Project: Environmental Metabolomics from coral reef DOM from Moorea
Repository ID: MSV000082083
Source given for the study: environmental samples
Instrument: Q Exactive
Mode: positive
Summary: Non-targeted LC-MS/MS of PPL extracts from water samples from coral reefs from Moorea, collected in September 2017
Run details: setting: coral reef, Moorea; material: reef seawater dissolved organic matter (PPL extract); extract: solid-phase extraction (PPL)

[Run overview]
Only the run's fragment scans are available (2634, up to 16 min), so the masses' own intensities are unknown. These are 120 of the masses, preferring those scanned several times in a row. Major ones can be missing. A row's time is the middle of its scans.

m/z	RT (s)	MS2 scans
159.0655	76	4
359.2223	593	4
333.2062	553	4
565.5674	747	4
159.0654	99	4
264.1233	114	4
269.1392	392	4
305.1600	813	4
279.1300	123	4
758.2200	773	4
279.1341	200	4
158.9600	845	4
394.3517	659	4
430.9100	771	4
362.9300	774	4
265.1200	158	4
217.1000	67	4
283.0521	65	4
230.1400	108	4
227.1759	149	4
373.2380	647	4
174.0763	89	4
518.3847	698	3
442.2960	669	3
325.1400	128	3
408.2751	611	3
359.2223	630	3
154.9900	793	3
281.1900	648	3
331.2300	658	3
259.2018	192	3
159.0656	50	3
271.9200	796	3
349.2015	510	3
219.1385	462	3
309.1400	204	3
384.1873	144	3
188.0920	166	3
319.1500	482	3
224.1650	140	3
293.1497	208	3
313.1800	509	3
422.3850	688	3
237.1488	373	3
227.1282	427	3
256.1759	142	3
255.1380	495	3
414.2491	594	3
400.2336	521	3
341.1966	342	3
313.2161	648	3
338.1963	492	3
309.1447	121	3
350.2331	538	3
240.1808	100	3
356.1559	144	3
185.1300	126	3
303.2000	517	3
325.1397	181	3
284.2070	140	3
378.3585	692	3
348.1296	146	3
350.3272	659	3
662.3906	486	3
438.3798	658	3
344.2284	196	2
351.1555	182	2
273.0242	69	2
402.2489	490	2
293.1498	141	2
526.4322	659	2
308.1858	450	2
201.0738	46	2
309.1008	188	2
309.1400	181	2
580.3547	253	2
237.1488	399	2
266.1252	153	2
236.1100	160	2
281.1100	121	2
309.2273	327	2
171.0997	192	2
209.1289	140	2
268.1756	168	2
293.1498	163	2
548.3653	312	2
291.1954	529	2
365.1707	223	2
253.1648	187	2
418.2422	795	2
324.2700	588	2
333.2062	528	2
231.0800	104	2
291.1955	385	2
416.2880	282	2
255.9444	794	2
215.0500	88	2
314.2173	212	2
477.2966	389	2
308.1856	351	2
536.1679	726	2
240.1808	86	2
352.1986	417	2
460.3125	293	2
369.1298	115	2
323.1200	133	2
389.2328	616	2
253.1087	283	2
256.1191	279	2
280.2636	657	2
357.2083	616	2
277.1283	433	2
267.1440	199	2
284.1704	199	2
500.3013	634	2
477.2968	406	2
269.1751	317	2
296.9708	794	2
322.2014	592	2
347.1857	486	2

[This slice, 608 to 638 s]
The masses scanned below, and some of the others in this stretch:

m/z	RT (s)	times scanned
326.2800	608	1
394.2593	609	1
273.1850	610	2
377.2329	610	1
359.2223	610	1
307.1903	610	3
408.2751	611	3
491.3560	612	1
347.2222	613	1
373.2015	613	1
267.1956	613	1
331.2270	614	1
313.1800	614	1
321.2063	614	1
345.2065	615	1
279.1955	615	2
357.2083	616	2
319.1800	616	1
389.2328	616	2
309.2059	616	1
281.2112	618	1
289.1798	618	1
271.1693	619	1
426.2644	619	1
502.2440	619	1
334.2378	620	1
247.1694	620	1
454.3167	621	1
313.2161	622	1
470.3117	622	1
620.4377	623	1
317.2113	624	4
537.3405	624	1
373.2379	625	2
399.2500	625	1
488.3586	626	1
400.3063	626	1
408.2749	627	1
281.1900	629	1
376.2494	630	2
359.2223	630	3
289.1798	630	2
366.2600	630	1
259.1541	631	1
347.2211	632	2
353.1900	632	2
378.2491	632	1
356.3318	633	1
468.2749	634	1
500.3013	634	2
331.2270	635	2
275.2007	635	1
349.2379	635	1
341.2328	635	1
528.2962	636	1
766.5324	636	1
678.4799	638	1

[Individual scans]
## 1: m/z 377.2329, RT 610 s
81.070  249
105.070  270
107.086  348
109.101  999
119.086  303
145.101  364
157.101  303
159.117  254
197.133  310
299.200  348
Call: Level 3: related to the [M+H-H2O]+ ion of flexicanlin A, C=C1C(=O)C23C(O)CC4C(C)(C)CCCC4(COC(C)=O)C2C(O)CC1C3O, with +H2 (+2.0157 Da). (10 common, 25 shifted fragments) Ion formula C22H33O5+. The link is tentative.
Peak assignments: 299.200: C20H27O2+ | 197.133: C15H17+ | 159.117: C12H15+ | 157.101: C12H13+ | 119.086: C9H11+ | 109.101: C8H13+ | 107.086: C8H11+ | 105.070: C8H9+ | 81.070: C6H9+

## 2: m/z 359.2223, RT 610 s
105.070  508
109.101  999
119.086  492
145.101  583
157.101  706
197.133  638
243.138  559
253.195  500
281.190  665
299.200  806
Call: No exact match. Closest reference: 7-hydroxy-1,4a-dimethyl-9-oxo-7-propan-2-yl-2,3,4,4b,5,6,10,10a-octahydrophenanthrene-1-carboxylic acid, CC(C)C1(O)C=C2C(=O)CC3C(C)(C(=O)O)CCCC3(C)C2CC1 ([M+H-H2O]+ 317.2111), shifted by +42.0106 (+C2H2O). 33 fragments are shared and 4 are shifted. That gives C22H31O4+. The formula is firmer than the structure.
Peak assignments: 299.200: C20H27O2+ | 253.195: C19H25+ | 243.138: C16H19O2+ | 197.133: C15H17+ | 157.101: C12H13+ | 119.086: C9H11+ | 109.101: C8H13+ | 105.070: C8H9+

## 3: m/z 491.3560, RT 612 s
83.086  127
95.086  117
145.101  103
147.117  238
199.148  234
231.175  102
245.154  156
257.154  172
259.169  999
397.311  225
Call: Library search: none. Ranked ion formulas (unconfirmed): C30H51O3S+, score 0.49. Low-mass fragments fit 147.117 C11H15+, 95.086 C7H11+, 83.086 C6H11+.

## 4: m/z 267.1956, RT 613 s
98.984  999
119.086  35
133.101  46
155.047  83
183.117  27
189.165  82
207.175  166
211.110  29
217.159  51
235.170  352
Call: Ion formula C16H27O3+; adduct and structure open. This ion alone may not settle the call. Much of the strong signal is not assigned to this ion.

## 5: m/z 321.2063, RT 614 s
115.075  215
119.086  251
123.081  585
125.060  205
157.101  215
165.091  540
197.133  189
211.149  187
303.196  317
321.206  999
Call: Ion formula C19H29O4+; adduct and structure open. (p = 1.00).
Peak assignments: 321.206: precursor | 303.196: C19H27O3+ | 211.149: C16H19+ | 165.091: C10H13O2+ | 157.101: C12H13+ | 125.060: C7H9O2+ | 123.081: C8H11O+ | 119.086: C9H11+ | 115.075: C6H11O2+

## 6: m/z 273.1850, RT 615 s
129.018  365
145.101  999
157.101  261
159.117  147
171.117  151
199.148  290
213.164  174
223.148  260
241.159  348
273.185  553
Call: Ion formula C18H25O2+; adduct and structure open. (p = 0.96).
Peak assignments: 273.185: precursor | 241.159: C17H21O+ | 223.148: C17H19+ | 213.164: C16H21+ | 199.148: C15H19+ | 171.117: C13H15+ | 159.117: C12H15+ | 157.101: C12H13+

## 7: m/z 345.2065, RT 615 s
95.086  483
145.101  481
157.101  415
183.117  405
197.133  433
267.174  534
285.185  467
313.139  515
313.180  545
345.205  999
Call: Ion formula C21H29O4+; adduct and structure open. (p = 1.00).
Peak assignments: 345.205: precursor | 313.180: C20H25O3+ | 285.185: C19H25O2+ | 267.174: C19H23O+ | 197.133: C15H17+ | 183.117: C14H15+ | 157.101: C12H13+ | 95.086: C7H11+

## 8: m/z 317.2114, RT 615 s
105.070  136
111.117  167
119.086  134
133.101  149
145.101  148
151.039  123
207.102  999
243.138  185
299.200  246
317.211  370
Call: Ion formula C20H29O3+; adduct and structure open. (p = 1.00).
Peak assignments: 317.211: precursor | 299.200: C20H27O2+ | 243.138: C16H19O2+ | 207.102: C12H15O3+ | 151.039: C8H7O3+ | 133.101: C10H13+ | 119.086: C9H11+ | 111.117: C8H15+ | 105.070: C8H9+

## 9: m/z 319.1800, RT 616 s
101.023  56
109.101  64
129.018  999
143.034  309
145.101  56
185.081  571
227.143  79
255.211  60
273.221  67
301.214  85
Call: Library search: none. No formula scored well. Low-mass fragments fit 109.101 C8H13+, 101.023 C4H5O3+.

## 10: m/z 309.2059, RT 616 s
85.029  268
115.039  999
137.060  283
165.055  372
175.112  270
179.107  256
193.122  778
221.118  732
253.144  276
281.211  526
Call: Ion formula C18H29O4+; adduct and structure open. (p = 1.00).
Peak assignments: 281.211: C17H29O3+ | 253.144: C14H21O4+ | 221.118: C13H17O3+ | 193.122: C12H17O2+ | 179.107: C11H15O2+ | 175.112: C12H15O+ | 165.055: C9H9O3+ | 137.060: C8H9O2+ | 115.039: C5H7O3+ | 85.029: C4H5O2+

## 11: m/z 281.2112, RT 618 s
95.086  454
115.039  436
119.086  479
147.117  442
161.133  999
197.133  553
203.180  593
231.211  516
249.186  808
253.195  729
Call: Best ion formula, uncertain: C17H29O3+. (p = 0.81).
Peak assignments: 249.186: C16H25O2+ | 203.180: C15H23+ | 197.133: C15H17+ | 161.133: C12H17+ | 147.117: C11H15+ | 119.086: C9H11+ | 115.039: C5H7O3+ | 95.086: C7H11+
Candidates for C17H28O3 [M+H]+, with the chance of each: CC(=O)OC1C(C)CCC2OC23CCC(C(C)C)C1C3, p=0.13 | COC(=O)CCC1C(=O)CCC2C(C)(C)CCCC12C, p=0.07 | CC(=O)OC1(C)CCC23CC1C(C)(C)C2CCC3(C)O, p=0.03 | none of these, p=0.77

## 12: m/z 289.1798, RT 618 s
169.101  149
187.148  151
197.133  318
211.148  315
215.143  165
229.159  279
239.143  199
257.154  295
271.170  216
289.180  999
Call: Ion formula C18H25O3+; adduct and structure open. (p = 1.00).
Peak assignments: 289.180: precursor | 271.170: C18H23O2+ | 257.154: C17H21O2+ | 239.143: C17H19O+ | 229.159: C16H21O+ | 215.143: C15H19O+ | 211.148: C16H19+ | 197.133: C15H17+ | 187.148: C14H19+ | 169.101: C13H13+

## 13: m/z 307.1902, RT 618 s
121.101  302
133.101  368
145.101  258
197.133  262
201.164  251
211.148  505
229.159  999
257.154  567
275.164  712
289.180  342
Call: Ion formula C18H27O4+; adduct and structure open. (p = 0.99).
Peak assignments: 289.180: C18H25O3+ | 275.164: C17H23O3+ | 257.154: C17H21O2+ | 229.159: C16H21O+ | 211.148: C16H19+ | 201.164: C15H21+ | 197.133: C15H17+ | 133.101: C10H13+ | 121.101: C9H13+

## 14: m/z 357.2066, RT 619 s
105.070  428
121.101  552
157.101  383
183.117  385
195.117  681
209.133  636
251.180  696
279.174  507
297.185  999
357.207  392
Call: Ion formula C22H29O4+; adduct and structure open. (p = 1.00).
Peak assignments: 357.207: precursor | 297.185: C20H25O2+ | 279.174: C20H23O+ | 251.180: C19H23+ | 209.133: C16H17+ | 195.117: C15H15+ | 183.117: C14H15+ | 157.101: C12H13+ | 121.101: C9H13+ | 105.070: C8H9+

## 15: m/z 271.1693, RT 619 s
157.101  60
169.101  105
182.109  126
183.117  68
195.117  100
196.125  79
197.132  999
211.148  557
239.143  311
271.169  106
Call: Ion formula C18H23O2+; adduct and structure open. (p = 1.00).
Peak assignments: 271.169: precursor | 239.143: C17H19O+ | 211.148: C16H19+ | 197.132: C15H17+ | 195.117: C15H15+ | 183.117: C14H15+ | 182.109: C14H14+• | 169.101: C13H13+ | 157.101: C12H13+

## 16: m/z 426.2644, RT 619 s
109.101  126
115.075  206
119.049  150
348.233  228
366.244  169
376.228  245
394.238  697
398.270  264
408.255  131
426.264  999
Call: Ion formula C26H36NO4+; adduct and structure open. (p = 1.00).
Peak assignments: 426.264: precursor | 408.255: C26H34NO3+ | 398.270: C25H36NO3+ | 394.238: C25H32NO3+ | 376.228: C25H30NO2+ | 366.244: C24H32NO2+ | 348.233: C24H30NO+ | 119.049: C8H7O+ | 115.075: C6H11O2+ | 109.101: C8H13+

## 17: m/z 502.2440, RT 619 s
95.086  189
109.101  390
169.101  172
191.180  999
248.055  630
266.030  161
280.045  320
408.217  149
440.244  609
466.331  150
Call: Ion formula C27H36NO8+; adduct and structure open. (p = 0.97).
Peak assignments: 440.244: C26H34NO5+ | 408.217: C25H30NO4+ | 280.045: C12H10NO7+ | 266.030: C11H8NO7+ | 248.055: C12H10NO5+ | 191.180: C14H23+ | 169.101: C13H13+ | 109.101: C8H13+ | 95.086: C7H11+

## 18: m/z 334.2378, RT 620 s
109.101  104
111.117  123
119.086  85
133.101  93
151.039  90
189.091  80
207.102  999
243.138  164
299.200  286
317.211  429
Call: Ion formula C20H32NO3+; adduct and structure open. (p = 1.00).
Peak assignments: 317.211: C20H29O3+ | 299.200: C20H27O2+ | 207.102: C12H15O3+ | 189.091: C12H13O2+ | 151.039: C8H7O3+ | 133.101: C10H13+ | 119.086: C9H11+ | 111.117: C8H15+ | 109.101: C8H13+

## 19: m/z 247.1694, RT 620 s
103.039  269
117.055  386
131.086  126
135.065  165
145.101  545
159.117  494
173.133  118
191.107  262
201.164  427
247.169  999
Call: Ion formula C16H23O2+; adduct and structure open. (p = 1.00).
Peak assignments: 247.169: precursor | 201.164: C15H21+ | 191.107: C12H15O2+ | 173.133: C13H17+ | 159.117: C12H15+

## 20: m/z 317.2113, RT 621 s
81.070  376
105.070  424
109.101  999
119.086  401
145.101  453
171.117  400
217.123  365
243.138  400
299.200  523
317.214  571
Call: Formula C20H28O3, ion [M+H]+. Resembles 3,8,12,16-tetramethyl-7,18-dioxatricyclo[13.3.0.06,8]octadeca-2,11,15-trien-17-one (CC1=CCCC2(C)OC2CCC(C)=CC2OC(=O)C(C)=C2CC1) but not peak for peak; possibly an isomer. (Phenylpropanoids and polyketides / Macrolides and analogues).
Peak assignments: 317.214: precursor | 299.200: C20H27O2+ | 171.117: C13H15+ | 119.086: C9H11+ | 109.101: C8H13+ | 105.070: C8H9+ | 81.070: C6H9+

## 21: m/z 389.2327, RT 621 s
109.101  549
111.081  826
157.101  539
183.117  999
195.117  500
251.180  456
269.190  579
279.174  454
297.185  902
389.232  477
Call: Ion formula C23H33O5+; adduct and structure open. (p = 1.00). Likely class: Prenol lipids.
Peak assignments: 389.232: precursor | 297.185: C20H25O2+ | 279.174: C20H23O+ | 269.190: C19H25O+ | 251.180: C19H23+ | 195.117: C15H15+ | 183.117: C14H15+ | 157.101: C12H13+ | 111.081: C7H11O+ | 109.101: C8H13+

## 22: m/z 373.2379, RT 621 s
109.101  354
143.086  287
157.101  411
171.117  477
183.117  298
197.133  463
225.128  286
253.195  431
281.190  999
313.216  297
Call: Ion formula C23H33O4+; adduct and structure open. (p = 1.00).
Peak assignments: 313.216: C21H29O2+ | 281.190: C20H25O+ | 253.195: C19H25+ | 225.128: C16H17O+ | 197.133: C15H17+ | 183.117: C14H15+ | 171.117: C13H15+ | 157.101: C12H13+ | 143.086: C11H11+ | 109.101: C8H13+

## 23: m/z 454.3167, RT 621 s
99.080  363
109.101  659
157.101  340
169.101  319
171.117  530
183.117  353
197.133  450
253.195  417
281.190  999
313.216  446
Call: Likely formula C25H40O6 ([M+NH4]+, ion C25H44NO6+). (p = 0.95).
Peak assignments: 197.133: C15H17+ | 183.117: C14H15+ | 171.117: C13H15+ | 169.101: C13H13+ | 157.101: C12H13+ | 109.101: C8H13+ | 99.080: C6H11O+
Candidates for C25H40O6 [M+NH4]+, with the chance of each: COC1CC2(OC)OC(OC)C3C(OC(C)=O)CC(C(C)=CCC=C(C)C)C3C2C1C, p=0.12 | none of these, p=0.88

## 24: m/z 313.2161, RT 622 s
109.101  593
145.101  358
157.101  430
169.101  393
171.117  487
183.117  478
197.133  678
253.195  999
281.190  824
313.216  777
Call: Ion formula C21H29O2+; adduct and structure open. (p = 1.00).
Peak assignments: 313.216: precursor | 281.190: C20H25O+ | 253.195: C19H25+ | 197.133: C15H17+ | 183.117: C14H15+ | 171.117: C13H15+ | 169.101: C13H13+ | 157.101: C12H13+ | 109.101: C8H13+

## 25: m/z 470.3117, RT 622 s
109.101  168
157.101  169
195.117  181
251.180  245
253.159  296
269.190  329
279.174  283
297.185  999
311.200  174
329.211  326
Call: Best ion formula, uncertain: C25H44NO7+. (p = 0.56).
Peak assignments: 253.159: C18H21O+ | 251.180: C19H23+ | 195.117: C15H15+ | 157.101: C12H13+ | 109.101: C8H13+

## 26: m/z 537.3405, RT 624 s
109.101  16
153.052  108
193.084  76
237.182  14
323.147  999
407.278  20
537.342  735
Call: Likely formula C28H50O8 ([M+Na]+, ion C28H50NaO8+). (p = 0.87).
Peak assignments: 537.342: precursor | 323.147: C15H24NaO6+ | 193.084: C9H14NaO3+ | 153.052: C6H10NaO3+

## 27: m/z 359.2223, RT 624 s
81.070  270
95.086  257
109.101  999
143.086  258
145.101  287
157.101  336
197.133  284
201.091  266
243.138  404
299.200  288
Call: Ion formula C22H31O4+; adduct and structure open. (p = 1.00).
Peak assignments: 299.200: C20H27O2+ | 243.138: C16H19O2+ | 201.091: C13H13O2+ | 197.133: C15H17+ | 157.101: C12H13+ | 143.086: C11H11+ | 109.101: C8H13+ | 95.086: C7H11+ | 81.070: C6H9+

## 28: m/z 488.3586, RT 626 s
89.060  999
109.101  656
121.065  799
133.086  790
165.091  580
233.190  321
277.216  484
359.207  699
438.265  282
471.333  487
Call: Likely formula C26H46O7 ([M+NH4]+, ion C26H50NO7+). (p = 0.95). Likely class: Benzene and substituted derivatives.
Peak assignments: 471.333: C26H47O7+ | 359.207: C18H31O7+ | 233.190: C16H25O+ | 165.091: C10H13O2+ | 121.065: C8H9O+ | 109.101: C8H13+
Candidates for C26H46O7 [M+NH4]+, with the chance of each: CC(C)(C)CC(C)(C)c1ccc(OCCOCCOCCOCCOCCOCCO)cc1, p=0.51 | none of these, p=0.49

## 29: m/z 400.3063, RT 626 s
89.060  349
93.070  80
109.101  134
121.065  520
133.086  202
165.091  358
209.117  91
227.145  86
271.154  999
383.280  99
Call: Ion formula C22H42NO5+; adduct and structure open. (p = 1.00).
Peak assignments: 383.280: C22H39O5+ | 271.154: C14H23O5+ | 209.117: C12H17O3+ | 165.091: C10H13O2+ | 121.065: C8H9O+ | 109.101: C8H13+ | 93.070: C7H9+

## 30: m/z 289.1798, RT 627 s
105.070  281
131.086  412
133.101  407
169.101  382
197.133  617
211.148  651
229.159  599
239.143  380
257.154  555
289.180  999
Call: Ion formula C18H25O3+; adduct and structure open. (p = 1.00).
Peak assignments: 289.180: precursor | 257.154: C17H21O2+ | 239.143: C17H19O+ | 229.159: C16H21O+ | 211.148: C16H19+ | 197.133: C15H17+ | 169.101: C13H13+ | 133.101: C10H13+ | 105.070: C8H9+

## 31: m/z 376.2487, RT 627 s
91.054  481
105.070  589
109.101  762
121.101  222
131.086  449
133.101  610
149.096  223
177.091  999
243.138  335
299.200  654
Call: Likely formula C22H30O4 ([M+NH4]+, ion C22H34NO4+). (p = 0.97).
Peak assignments: 299.200: C20H27O2+ | 243.138: C16H19O2+ | 177.091: C11H13O2+ | 149.096: C10H13O+ | 133.101: C10H13+ | 121.101: C9H13+ | 109.101: C8H13+ | 105.070: C8H9+ | 91.054: C7H7+

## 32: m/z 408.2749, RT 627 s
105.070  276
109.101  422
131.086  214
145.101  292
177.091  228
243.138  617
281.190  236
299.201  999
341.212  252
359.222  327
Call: Likely formula C23H34O5 ([M+NH4]+, ion C23H38NO5+). (p = 0.99).
Peak assignments: 359.222: C22H31O4+ | 341.212: C22H29O3+ | 299.201: C20H27O2+ | 281.190: C20H25O+ | 177.091: C11H13O2+ | 109.101: C8H13+ | 105.070: C8H9+

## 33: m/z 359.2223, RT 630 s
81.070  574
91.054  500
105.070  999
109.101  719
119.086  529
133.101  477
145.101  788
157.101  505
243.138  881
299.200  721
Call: Appears at about the same time as scan 31, and together they fit one molecule, C22H30O4, as [M+NH4]+ there and [M+H]+ here. That would make the ion C22H31O4+.
Peak assignments: 299.200: C20H27O2+ | 243.138: C16H19O2+ | 157.101: C12H13+ | 133.101: C10H13+ | 119.086: C9H11+ | 109.101: C8H13+ | 105.070: C8H9+ | 91.054: C7H7+ | 81.070: C6H9+

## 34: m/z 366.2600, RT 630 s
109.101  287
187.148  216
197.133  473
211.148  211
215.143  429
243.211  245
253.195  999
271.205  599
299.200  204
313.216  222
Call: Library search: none. No formula scored well. Low-mass fragments fit 109.101 C8H13+.

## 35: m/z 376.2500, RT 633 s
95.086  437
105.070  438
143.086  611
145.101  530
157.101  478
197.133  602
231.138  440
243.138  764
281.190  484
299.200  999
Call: Likely formula C22H30O4 ([M+NH4]+, ion C22H34NO4+). (p = 0.96).
Peak assignments: 299.200: C20H27O2+ | 281.190: C20H25O+ | 243.138: C16H19O2+ | 231.138: C15H19O2+ | 197.133: C15H17+ | 157.101: C12H13+ | 143.086: C11H11+ | 105.070: C8H9+ | 95.086: C7H11+

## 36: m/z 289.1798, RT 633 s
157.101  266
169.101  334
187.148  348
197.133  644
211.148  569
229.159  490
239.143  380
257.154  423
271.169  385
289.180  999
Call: Ion formula C18H25O3+; adduct and structure open. (p = 1.00).
Peak assignments: 289.180: precursor | 271.169: C18H23O2+ | 257.154: C17H21O2+ | 239.143: C17H19O+ | 229.159: C16H21O+ | 211.148: C16H19+ | 197.133: C15H17+ | 187.148: C14H19+ | 169.101: C13H13+ | 157.101: C12H13+

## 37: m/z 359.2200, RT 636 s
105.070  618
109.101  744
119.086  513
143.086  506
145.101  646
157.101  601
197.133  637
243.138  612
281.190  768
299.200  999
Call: Elutes with scan 31, and together they fit one molecule, C22H30O4, as [M+NH4]+ there and [M+H]+ here. From this scan alone: Formula only (level 4): C20H32O4, [M+Na]+.
Peak assignments: 299.200: C20H27O2+ | 281.190: C20H25O+ | 197.133: C15H17+ | 157.101: C12H13+ | 143.086: C11H11+ | 119.086: C9H11+ | 109.101: C8H13+ | 105.070: C8H9+

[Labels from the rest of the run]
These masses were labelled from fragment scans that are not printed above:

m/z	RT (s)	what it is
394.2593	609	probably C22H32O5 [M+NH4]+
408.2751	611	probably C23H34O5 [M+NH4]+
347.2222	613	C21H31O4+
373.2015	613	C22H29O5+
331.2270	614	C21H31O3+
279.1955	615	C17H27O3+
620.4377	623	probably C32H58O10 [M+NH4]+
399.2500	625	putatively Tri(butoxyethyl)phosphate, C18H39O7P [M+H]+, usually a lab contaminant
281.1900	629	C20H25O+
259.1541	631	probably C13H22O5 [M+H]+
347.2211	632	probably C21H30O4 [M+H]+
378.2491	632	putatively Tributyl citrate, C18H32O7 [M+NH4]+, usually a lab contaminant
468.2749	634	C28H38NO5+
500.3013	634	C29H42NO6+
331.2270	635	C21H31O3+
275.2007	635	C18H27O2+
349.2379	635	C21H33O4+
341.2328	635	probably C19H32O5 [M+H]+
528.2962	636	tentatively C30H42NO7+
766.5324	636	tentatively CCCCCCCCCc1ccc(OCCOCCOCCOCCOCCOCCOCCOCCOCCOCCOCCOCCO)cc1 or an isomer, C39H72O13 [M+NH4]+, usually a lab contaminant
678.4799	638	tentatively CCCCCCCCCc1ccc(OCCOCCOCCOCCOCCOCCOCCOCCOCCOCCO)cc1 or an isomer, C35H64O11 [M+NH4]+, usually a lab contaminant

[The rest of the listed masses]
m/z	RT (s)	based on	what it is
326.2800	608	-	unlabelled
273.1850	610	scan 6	C18H25O2+
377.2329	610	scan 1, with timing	probably [M+H]+ of the molecule that gives 394.2593 (C22H32O5)
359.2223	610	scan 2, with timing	probably [M+H-H2O]+ of the molecule that gives 394.2593 (C22H32O5)
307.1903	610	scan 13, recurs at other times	C18H27O4+ (perhaps background, or a peak's tail)
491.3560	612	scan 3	unlabelled
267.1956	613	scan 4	probably C16H27O3+ (the spectrum may be mixed)
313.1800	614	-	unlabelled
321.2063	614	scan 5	C19H29O4+
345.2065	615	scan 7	C21H29O4+
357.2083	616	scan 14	C22H29O4+
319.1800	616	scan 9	unlabelled
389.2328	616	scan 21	C23H33O5+
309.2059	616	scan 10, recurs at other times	C18H29O4+ (perhaps background, or a peak's tail)
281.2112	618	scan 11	tentatively C17H29O3+
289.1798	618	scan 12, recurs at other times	C18H25O3+ (perhaps background, or a peak's tail)
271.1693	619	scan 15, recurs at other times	C18H23O2+ (perhaps background, or a peak's tail)
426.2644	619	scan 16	C26H36NO4+
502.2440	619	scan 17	C27H36NO8+
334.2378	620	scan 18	C20H32NO3+
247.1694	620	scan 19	C16H23O2+
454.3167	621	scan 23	probably C25H40O6 [M+NH4]+
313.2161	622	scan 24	C21H29O2+
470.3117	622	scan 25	tentatively C25H44NO7+
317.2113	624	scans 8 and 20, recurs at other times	tentatively 3,8,12,16-tetramethyl-7,18-dioxatricyclo[13.3.0.06,8]octadeca-2,11,15-trien-17-one or an isomer, C20H28O3 [M+H]+ (perhaps background, or a peak's tail)
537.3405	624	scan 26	probably C28H50O8 [M+Na]+
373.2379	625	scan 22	C23H33O4+
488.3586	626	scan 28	probably C26H46O7 [M+NH4]+
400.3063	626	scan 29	C22H42NO5+
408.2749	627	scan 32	probably C23H34O5 [M+NH4]+
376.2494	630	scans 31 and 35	probably C22H30O4 [M+NH4]+
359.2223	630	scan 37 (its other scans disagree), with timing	probably C20H32O4 [M+Na]+, though it may just be [M+H]+ of the molecule that gives 376.2494 (C22H30O4)
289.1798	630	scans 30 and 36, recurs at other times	C18H25O3+ (perhaps background, or a peak's tail)
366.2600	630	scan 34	unlabelled
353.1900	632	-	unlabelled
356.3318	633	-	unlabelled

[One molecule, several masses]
- At 609 s, 3 masses probably come from one molecule, C22H32O5: 394.2593 [M+NH4]+, 377.2329 [M+H]+ and 359.2223 [M+H-H2O]+.